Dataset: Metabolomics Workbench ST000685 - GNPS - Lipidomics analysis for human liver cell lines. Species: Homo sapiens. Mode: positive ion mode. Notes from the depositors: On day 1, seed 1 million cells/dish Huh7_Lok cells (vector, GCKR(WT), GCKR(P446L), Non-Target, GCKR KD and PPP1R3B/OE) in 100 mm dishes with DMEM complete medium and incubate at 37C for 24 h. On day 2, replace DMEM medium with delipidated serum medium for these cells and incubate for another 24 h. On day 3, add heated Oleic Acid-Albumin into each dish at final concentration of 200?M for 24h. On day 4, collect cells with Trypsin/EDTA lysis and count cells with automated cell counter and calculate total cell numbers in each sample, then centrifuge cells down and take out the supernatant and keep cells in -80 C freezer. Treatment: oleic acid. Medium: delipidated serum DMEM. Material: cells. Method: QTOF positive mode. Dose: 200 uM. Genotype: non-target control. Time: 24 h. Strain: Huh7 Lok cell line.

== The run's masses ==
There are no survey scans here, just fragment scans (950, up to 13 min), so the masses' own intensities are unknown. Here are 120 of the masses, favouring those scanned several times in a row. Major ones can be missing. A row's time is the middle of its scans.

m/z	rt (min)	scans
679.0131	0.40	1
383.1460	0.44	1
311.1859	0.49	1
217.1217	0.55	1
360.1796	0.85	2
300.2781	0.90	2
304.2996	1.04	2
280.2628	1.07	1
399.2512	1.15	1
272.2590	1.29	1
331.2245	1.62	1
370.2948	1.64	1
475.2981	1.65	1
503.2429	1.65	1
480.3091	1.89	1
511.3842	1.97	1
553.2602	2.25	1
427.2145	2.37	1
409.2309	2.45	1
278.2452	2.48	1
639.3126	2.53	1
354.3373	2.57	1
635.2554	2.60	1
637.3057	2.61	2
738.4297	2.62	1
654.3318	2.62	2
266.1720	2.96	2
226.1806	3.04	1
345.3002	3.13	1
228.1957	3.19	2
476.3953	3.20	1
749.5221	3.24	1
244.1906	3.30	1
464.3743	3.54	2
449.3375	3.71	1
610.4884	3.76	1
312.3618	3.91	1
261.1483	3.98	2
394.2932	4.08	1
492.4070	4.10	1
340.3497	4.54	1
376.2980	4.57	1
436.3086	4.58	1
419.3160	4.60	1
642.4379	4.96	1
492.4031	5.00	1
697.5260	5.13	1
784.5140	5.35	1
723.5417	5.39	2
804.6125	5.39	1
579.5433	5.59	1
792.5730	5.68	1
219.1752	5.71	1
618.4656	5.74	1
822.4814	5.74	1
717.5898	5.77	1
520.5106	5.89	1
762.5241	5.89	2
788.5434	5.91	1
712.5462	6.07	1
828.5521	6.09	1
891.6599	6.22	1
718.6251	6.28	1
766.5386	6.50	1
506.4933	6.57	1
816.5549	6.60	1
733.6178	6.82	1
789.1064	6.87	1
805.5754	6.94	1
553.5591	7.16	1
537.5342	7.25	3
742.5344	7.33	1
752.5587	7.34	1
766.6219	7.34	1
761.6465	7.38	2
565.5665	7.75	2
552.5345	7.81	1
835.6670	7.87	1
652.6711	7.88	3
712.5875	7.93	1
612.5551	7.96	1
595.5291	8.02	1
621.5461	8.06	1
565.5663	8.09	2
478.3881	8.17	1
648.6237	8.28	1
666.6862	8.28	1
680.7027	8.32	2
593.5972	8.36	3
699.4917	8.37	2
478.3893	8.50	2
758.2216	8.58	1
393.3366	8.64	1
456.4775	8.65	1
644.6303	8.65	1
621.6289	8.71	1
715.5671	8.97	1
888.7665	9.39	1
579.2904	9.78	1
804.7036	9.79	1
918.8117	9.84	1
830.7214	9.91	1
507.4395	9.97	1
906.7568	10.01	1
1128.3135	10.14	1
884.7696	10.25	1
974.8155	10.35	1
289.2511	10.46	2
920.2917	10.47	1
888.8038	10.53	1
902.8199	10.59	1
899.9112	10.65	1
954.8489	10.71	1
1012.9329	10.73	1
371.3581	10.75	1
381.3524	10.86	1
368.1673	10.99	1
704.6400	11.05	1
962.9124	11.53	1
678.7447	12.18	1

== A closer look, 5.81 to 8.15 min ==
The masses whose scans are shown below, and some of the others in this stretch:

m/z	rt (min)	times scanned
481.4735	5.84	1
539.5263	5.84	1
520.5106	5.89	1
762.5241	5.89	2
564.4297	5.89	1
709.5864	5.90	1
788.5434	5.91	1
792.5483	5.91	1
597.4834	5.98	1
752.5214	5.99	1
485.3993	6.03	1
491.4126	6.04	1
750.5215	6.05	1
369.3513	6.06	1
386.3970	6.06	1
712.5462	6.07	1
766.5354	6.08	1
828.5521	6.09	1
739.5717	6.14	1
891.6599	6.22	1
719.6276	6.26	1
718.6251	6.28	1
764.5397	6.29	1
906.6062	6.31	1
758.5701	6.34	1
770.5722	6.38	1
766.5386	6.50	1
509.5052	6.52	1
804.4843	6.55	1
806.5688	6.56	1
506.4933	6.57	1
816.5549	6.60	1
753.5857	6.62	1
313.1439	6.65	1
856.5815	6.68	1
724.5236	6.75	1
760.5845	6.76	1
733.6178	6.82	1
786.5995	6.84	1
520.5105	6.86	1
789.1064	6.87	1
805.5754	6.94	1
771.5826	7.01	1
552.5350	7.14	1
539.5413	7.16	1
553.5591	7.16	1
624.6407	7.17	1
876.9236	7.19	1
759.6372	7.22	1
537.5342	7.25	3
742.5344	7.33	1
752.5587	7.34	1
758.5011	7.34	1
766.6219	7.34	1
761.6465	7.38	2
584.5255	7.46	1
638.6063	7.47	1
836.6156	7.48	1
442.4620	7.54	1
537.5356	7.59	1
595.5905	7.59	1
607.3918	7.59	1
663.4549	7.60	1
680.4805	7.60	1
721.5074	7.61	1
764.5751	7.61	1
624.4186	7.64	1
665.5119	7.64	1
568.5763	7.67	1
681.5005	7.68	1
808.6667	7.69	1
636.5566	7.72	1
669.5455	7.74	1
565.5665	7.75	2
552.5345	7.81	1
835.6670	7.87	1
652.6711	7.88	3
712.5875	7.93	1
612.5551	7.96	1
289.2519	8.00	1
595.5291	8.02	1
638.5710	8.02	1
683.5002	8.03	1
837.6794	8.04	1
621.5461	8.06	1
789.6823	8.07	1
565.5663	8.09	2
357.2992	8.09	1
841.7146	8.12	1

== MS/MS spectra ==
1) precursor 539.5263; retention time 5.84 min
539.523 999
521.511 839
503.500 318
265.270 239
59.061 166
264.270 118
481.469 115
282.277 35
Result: Neutral losses: H2O to 521.511. Small ions: 59.061 C2H7N2+. No confident formula. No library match.

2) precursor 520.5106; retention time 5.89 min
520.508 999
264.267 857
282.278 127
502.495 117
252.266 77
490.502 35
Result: Cer 18:1;O2/16:0, C34H67NO3, [M+H-H2O]+; ceramide by its class-specific fragments.
Annotated peaks:
- 264.267: C18H34N+
- 282.278: C18H36NO+
- 502.495: C34H64NO+
- 520.508: C34H66NO2+ (precursor)

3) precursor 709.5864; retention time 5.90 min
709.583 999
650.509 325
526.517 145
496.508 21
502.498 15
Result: Neutral losses: C3H9N to 650.509. Candidate ion formulas, none certain: C38H82N2O7P+, score 0.13. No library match.

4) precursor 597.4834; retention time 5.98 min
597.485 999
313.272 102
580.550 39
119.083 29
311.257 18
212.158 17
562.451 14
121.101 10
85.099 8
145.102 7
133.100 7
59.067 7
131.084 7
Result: Small ions: 133.100 C10H13+, 121.101 C9H13+. No confident formula. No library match.

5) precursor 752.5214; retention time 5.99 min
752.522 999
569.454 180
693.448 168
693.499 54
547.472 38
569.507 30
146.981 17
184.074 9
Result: Likely formula C40H76NO8P ([M+Na]+, ion C40H76NNaO8P+). Class: Glycerophospholipids.
Annotated peaks:
- 146.981: C2H5NaO4P+
- 693.448: C37H67NaO8P+
- 752.522: C40H76NNaO8P+ (precursor)

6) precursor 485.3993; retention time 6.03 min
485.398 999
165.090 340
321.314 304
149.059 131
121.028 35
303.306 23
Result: Tentative composition C32H53O3+.
Annotated peaks:
- 121.028: C7H5O2+
- 149.059: C9H9O2+
- 165.090: C10H13O2+
- 321.314: C22H41O+
- 485.398: C32H53O3+ (precursor)

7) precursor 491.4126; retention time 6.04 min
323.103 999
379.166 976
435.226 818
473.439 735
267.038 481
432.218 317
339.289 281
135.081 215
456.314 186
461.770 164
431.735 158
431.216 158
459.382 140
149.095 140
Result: Neutral losses: CH4O to 459.382. Small ions: 135.081 C9H11O+. No confident formula. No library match.

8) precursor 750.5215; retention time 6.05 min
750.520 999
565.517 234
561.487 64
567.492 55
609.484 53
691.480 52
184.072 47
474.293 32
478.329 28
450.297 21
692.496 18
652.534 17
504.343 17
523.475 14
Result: Tentative composition C41H78KNO6P+. Another ion of the same compound would help confirm this.

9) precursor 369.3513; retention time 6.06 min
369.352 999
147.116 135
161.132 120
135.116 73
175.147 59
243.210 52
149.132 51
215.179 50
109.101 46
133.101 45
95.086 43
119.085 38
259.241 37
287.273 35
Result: Composition C27H45+; not identified further. Class: Steroids and steroid derivatives.
Annotated peaks:
- 95.086: C7H11+
- 109.101: C8H13+
- 119.085: C9H11+
- 133.101: C10H13+
- 135.116: C10H15+
- 147.116: C11H15+
- 149.132: C11H17+
- 161.132: C12H17+
- 175.147: C13H19+
- 215.179: C16H23+
- 243.210: C18H27+
- 259.241: C19H31+
- 287.273: C21H35+
- 369.352: C27H45+ (precursor)

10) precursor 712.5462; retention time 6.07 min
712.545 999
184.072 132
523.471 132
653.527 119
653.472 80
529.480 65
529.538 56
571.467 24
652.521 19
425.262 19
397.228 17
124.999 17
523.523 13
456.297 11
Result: Neutral losses: C3H9N to 653.472, C2H4O2 to 652.521. No confident formula. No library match.

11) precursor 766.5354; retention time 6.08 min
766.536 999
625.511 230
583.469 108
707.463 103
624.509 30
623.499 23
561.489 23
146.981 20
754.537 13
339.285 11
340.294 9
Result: Likely formula C41H78NO8P ([M+Na]+, ion C41H78NNaO8P+). Class: Glycerophospholipids. A better scan would help confirm this.
Annotated peaks:
- 146.981: C2H5NaO4P+
- 339.285: C19H40NaO3+
- 340.294: C22H39NNa+
- 625.511: C39H70NaO4+
- 707.463: C38H69NaO8P+
- 766.536: C41H78NNaO8P+ (precursor)

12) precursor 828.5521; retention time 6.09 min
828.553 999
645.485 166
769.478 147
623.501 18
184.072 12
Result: Likely formula C46H80NO8P ([M+Na]+, ion C46H80NNaO8P+). Class: Glycerophospholipids.
Annotated peaks:
- 769.478: C43H71NaO8P+
- 828.553: C46H80NNaO8P+ (precursor)

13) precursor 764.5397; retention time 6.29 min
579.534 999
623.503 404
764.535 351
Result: Tentative composition C40H79NO10P+. A better scan would help confirm this.
Annotated peaks:
- 579.534: C37H71O4+
- 764.535: C40H79NO10P+ (precursor)

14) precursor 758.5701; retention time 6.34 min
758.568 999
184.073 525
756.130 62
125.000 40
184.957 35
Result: phosphatidylcholine; PC 34:2; C42H80NO8P; [M+H]+.
Annotated peaks:
- 125.000: C2H6O4P+
- 184.073: C5H15NO4P+
- 758.568: C42H81NO8P+ (precursor)

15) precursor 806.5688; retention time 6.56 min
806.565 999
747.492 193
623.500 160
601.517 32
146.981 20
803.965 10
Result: Tentative composition C46H81NO8P+.
Annotated peaks:
- 601.517: C39H69O4+
- 747.492: C43H72O8P+
- 806.565: C46H81NO8P+ (precursor)

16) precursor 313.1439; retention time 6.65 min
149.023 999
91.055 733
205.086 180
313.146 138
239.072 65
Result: Benzyl butyl phthalate, CCCCOC(=O)c1ccccc1C(=O)OCc1ccccc1 or a close isomer (C19H20O4, [M+H]+). Class: Benzene and substituted derivatives.
Candidates for C19H20O4 [M+H]+, with the chance of each:
- Benzyl butyl phthalate, CCCCOC(=O)c1ccccc1C(=O)OCc1ccccc1, p=0.42
- not listed, p=0.58
Annotated peaks:
- 91.055: C7H7+
- 149.023: C8H5O3+
- 205.086: C12H13O3+
- 313.146: C19H21O4+ (precursor)

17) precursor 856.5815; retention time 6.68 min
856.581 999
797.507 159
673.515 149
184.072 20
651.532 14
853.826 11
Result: Likely formula C48H84NO8P ([M+Na]+, ion C48H84NNaO8P+). Class: Glycerophospholipids.
Annotated peaks:
- 797.507: C45H75NaO8P+
- 856.581: C48H84NNaO8P+ (precursor)

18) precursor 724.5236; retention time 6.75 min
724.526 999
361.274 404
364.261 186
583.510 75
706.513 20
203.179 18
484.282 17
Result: A weak lead: PE O-36:5, C41H74NO7P, [M+H]+.
Annotated peaks:
- 203.179: C15H23+
- 484.282: C25H43NO6P+
- 583.510: C39H67O3+
- 706.513: C41H73NO6P+
- 724.526: C41H75NO7P+ (precursor)

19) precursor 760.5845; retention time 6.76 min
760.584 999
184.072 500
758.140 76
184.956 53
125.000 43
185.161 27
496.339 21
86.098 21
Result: Level 3: PC 34:1 | C42H82NO8P | [M+H]+. Sum composition; the individual chains are not resolved.
Annotated peaks:
- 125.000: C2H6O4P+
- 184.072: C5H15NO4P+
- 496.339: C24H51NO7P+
- 760.584: C42H83NO8P+ (precursor)

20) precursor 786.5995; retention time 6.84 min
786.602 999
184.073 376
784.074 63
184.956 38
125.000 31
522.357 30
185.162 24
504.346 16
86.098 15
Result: Fragments are those of a phosphatidylcholine. Mass fits PC 36:2, C44H84NO8P, as [M+H]+.
Annotated peaks:
- 125.000: C2H6O4P+
- 184.073: C5H15NO4P+
- 504.346: C26H51NO6P+
- 786.602: C44H85NO8P+ (precursor)

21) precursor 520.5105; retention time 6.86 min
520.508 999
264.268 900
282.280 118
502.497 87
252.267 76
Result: The fragments point to ceramide: Cer 18:1;O2/16:0, C34H67NO3, [M+H-H2O]+. Double-bond positions are not determined.
Annotated peaks:
- 252.267: C17H34N+
- 264.268: C18H34N+
- 282.280: C18H36NO+
- 502.497: C34H64NO+
- 520.508: C34H66NO2+ (precursor)

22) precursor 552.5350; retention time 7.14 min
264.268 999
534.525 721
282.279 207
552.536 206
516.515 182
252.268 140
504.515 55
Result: Lipid: Cer 18:1;O2/17:0 (C35H69NO3, [M+H]+). Double-bond positions are not determined.
Annotated peaks:
- 252.268: C17H34N+
- 264.268: C18H34N+
- 282.279: C18H36NO+
- 504.515: C34H66NO+
- 516.515: C35H66NO+
- 534.525: C35H68NO2+
- 552.536: C35H70NO3+ (precursor)

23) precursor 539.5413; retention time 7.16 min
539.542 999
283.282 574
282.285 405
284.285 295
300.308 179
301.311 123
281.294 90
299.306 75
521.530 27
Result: Composition C34H69N2O2+; not identified further. What was isolated is the M+2 isotope of that ion.

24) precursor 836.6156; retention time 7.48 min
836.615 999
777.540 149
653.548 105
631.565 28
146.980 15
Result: Likely the lipid PC 38:2 (C46H88NO8P, [M+Na]+). Another ion of the same compound would help confirm this.
Annotated peaks:
- 146.980: C2H5NaO4P+
- 777.540: C43H79NaO8P+
- 836.615: C46H88NNaO8P+ (precursor)

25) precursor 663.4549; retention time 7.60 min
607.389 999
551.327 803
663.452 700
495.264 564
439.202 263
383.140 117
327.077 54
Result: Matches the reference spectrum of Tris(2,4-di-tert-butylphenyl)phosphate. Formula C42H63O4P, ion [M+H]+, structure CC(C)(C)c1ccc(OP(=O)(Oc2ccc(C(C)(C)C)cc2C(C)(C)C)Oc2ccc(C(C)(C)C)cc2C(C)(C)C)c(C(C)(C)C)c1. Compound class: Organic phosphoric acids and derivatives.
Annotated peaks:
- 383.140: C22H24O4P+
- 439.202: C26H32O4P+
- 495.264: C30H40O4P+
- 551.327: C34H48O4P+
- 607.389: C38H56O4P+
- 663.452: C42H64O4P+ (precursor)

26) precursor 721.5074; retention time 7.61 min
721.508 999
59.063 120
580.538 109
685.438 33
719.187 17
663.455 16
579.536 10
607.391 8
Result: Tentative composition C44H70N2O4P+. Another ion of the same compound would help confirm this.

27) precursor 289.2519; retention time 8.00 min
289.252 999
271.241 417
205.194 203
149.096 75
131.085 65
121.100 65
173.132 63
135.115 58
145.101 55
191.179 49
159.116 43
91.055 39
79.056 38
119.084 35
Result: Composition C20H33O+; not identified further. Class: Fatty Acyls.
Annotated peaks:
- 91.055: C7H7+
- 119.084: C9H11+
- 121.100: C9H13+
- 131.085: C10H11+
- 135.115: C10H15+
- 145.101: C11H13+
- 149.096: C10H13O+
- 159.116: C12H15+
- 173.132: C13H17+
- 191.179: C14H23+
- 205.194: C15H25+
- 271.241: C20H31+
- 289.252: C20H33O+ (precursor)

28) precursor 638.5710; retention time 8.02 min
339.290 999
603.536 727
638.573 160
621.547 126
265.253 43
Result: DG 18:1_18:1, C39H72O5, [M+NH4]+; diacylglycerol by its class-specific fragments. Chain lengths come from the fragments; sn-positions and double-bond positions are open.
Annotated peaks:
- 265.253: C18H33O+
- 339.290: C21H39O3+
- 603.536: C39H71O4+
- 638.573: C39H76NO5+ (precursor)

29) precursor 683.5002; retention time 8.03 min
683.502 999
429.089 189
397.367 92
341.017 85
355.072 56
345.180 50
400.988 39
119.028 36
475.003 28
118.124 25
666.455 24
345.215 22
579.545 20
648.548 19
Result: Tentative composition C39H72O7P+. A better scan would help confirm this.

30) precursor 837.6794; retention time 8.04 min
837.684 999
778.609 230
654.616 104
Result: [M+Na]+ of SM 42:1;O2, C47H95N2O6P.
Annotated peaks:
- 778.609: C44H86NNaO6P+
- 837.684: C47H95N2NaO6P+ (precursor)

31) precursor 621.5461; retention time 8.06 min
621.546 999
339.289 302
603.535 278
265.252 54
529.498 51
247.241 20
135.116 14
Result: Elutes with scan 28, and together they fit one molecule, C39H72O5, as [M+NH4]+ there and [M+H]+ here. That would make the ion C39H73O5+.
Annotated peaks:
- 135.116: C10H15+
- 247.241: C18H31+
- 265.252: C18H33O+
- 339.289: C21H39O3+
- 529.498: C36H65O2+
- 603.535: C39H71O4+
- 621.546: C39H73O5+ (precursor)

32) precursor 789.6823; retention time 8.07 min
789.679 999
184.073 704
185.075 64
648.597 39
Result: [M+H]+ of SM 40:0;O2, C45H93N2O6P (rule-based lipid annotation). Only the total of carbons and double bonds is known.
Annotated peaks:
- 184.073: C5H15NO4P+
- 789.679: C45H94N2O6P+ (precursor)

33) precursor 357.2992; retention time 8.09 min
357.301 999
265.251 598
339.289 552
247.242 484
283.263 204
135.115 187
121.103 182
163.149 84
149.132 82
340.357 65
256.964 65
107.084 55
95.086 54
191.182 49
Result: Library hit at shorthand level: MG 18:1 | C21H40O4 | [M+H]+.
Annotated peaks:
- 107.084: C8H11+
- 149.132: C11H17+
- 163.149: C12H19+
- 247.242: C18H31+
- 265.251: C18H33O+
- 283.263: C18H35O2+
- 339.289: C21H39O3+
- 357.301: C21H41O4+ (precursor)

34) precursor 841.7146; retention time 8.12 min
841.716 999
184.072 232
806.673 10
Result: Lipid: SM 44:2;O2 (C49H97N2O6P, [M+H]+).
Annotated peaks:
- 184.072: C5H15NO4P+
- 806.673: C49H93NO5P+
- 841.716: C49H98N2O6P+ (precursor)

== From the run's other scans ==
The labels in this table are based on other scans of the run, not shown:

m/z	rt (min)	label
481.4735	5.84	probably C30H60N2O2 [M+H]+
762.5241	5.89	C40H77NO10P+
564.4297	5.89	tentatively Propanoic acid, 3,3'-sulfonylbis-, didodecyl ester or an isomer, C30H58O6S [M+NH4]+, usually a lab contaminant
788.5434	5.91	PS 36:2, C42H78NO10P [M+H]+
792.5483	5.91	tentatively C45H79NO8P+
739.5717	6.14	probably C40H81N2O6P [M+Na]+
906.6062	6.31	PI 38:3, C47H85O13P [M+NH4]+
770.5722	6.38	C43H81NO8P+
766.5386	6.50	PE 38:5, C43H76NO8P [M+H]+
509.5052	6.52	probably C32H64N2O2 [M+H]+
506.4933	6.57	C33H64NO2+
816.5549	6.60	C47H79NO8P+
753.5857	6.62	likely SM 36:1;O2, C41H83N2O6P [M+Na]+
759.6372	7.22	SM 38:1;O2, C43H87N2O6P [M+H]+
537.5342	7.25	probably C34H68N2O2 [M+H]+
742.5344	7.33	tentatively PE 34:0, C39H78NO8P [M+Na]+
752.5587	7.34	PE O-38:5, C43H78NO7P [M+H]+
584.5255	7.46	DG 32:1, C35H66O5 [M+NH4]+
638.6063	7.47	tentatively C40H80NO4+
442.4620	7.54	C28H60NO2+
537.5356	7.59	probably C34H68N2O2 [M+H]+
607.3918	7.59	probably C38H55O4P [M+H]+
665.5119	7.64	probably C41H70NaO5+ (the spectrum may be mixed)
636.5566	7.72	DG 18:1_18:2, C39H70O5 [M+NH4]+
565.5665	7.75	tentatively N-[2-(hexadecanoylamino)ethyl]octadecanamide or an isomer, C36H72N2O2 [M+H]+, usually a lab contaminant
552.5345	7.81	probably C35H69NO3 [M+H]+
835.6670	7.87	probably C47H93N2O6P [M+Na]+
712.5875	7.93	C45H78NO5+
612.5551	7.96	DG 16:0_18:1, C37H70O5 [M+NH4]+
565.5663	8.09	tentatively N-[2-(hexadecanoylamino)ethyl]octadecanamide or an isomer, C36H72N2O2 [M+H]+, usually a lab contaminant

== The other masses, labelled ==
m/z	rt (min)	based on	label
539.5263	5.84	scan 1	unknown
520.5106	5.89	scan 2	Cer 18:1;O2/16:0, C34H67NO3 [M+H-H2O]+
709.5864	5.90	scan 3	unknown
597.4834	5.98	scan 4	unknown
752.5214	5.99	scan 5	probably C40H76NO8P [M+Na]+
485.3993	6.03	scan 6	tentatively C32H53O3+
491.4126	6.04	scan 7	unknown
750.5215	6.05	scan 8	tentatively C41H78KNO6P+
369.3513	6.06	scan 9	C27H45+
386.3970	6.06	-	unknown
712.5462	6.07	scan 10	unknown
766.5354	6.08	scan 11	probably C41H78NO8P [M+Na]+
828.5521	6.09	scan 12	probably C46H80NO8P [M+Na]+
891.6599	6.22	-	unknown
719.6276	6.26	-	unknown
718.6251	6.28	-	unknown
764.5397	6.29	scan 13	tentatively C40H79NO10P+
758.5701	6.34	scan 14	PC 34:2, C42H80NO8P [M+H]+
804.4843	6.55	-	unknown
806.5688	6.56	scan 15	tentatively C46H81NO8P+
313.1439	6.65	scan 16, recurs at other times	Benzyl butyl phthalate or an isomer, C19H20O4 [M+H]+, usually a lab contaminant (perhaps background, or a peak's tail)
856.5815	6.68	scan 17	probably C48H84NO8P [M+Na]+
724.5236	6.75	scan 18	tentatively PE O-36:5, C41H74NO7P [M+H]+
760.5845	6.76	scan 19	PC 34:1, C42H82NO8P [M+H]+
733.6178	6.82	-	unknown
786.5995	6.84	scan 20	PC 36:2, C44H84NO8P [M+H]+
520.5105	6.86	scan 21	Cer 18:1;O2/16:0, C34H67NO3 [M+H-H2O]+
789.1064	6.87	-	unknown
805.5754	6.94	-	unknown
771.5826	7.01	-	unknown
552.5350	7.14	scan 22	Cer 18:1;O2/17:0, C35H69NO3 [M+H]+
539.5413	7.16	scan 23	perhaps an isotope peak of C34H69N2O2+
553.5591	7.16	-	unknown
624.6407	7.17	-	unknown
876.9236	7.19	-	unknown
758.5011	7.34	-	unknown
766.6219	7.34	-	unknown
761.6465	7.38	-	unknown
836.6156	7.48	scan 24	likely PC 38:2, C46H88NO8P [M+Na]+
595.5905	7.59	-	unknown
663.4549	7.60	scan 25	putatively Tris(2,4-di-tert-butylphenyl)phosphate, C42H63O4P [M+H]+, usually a lab contaminant
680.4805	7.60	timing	probably [M+NH4]+ of the molecule that gives 663.4549 (putatively Tris(2,4-di-tert-butylphenyl)phosphate), usually a lab contaminant
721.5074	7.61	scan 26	tentatively C44H70N2O4P+
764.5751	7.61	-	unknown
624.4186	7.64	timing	probably [M+NH4]+ of the molecule that gives 607.3918 (C38H55O4P)
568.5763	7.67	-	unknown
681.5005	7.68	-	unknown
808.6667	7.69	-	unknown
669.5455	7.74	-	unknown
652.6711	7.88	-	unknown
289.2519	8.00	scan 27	C20H33O+
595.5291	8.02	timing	probably [M+H]+ of the molecule that gives 612.5551 (DG 16:0_18:1)
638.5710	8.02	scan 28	DG 18:1_18:1, C39H72O5 [M+NH4]+
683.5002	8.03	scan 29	tentatively C39H72O7P+
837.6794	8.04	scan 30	SM 42:1;O2, C47H95N2O6P [M+Na]+
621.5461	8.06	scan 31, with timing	probably [M+H]+ of the molecule that gives 638.5710 (DG 18:1_18:1)
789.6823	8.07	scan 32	SM 40:0;O2, C45H93N2O6P [M+H]+
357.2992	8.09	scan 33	putatively MG 18:1, C21H40O4 [M+H]+
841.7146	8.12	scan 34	SM 44:2;O2, C49H97N2O6P [M+H]+

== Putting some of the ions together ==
- At 7.59 min, 2 masses probably come from one molecule, C38H55O4P: 607.3918 [M+H]+ and 624.4186 [M+NH4]+.
- At 7.60 min, 2 masses probably come from one molecule, putatively Tris(2,4-di-tert-butylphenyl)phosphate (C42H63O4P), usually a lab contaminant: 663.4549 [M+H]+ and 680.4805 [M+NH4]+.
- At 7.96 min, 2 masses probably come from one molecule, DG 16:0_18:1 (C37H70O5): 612.5551 [M+NH4]+ and 595.5291 [M+H]+.
- At 8.02 min, 2 masses probably come from one molecule, DG 18:1_18:1 (C39H72O5): 638.5710 [M+NH4]+ and 621.5461 [M+H]+.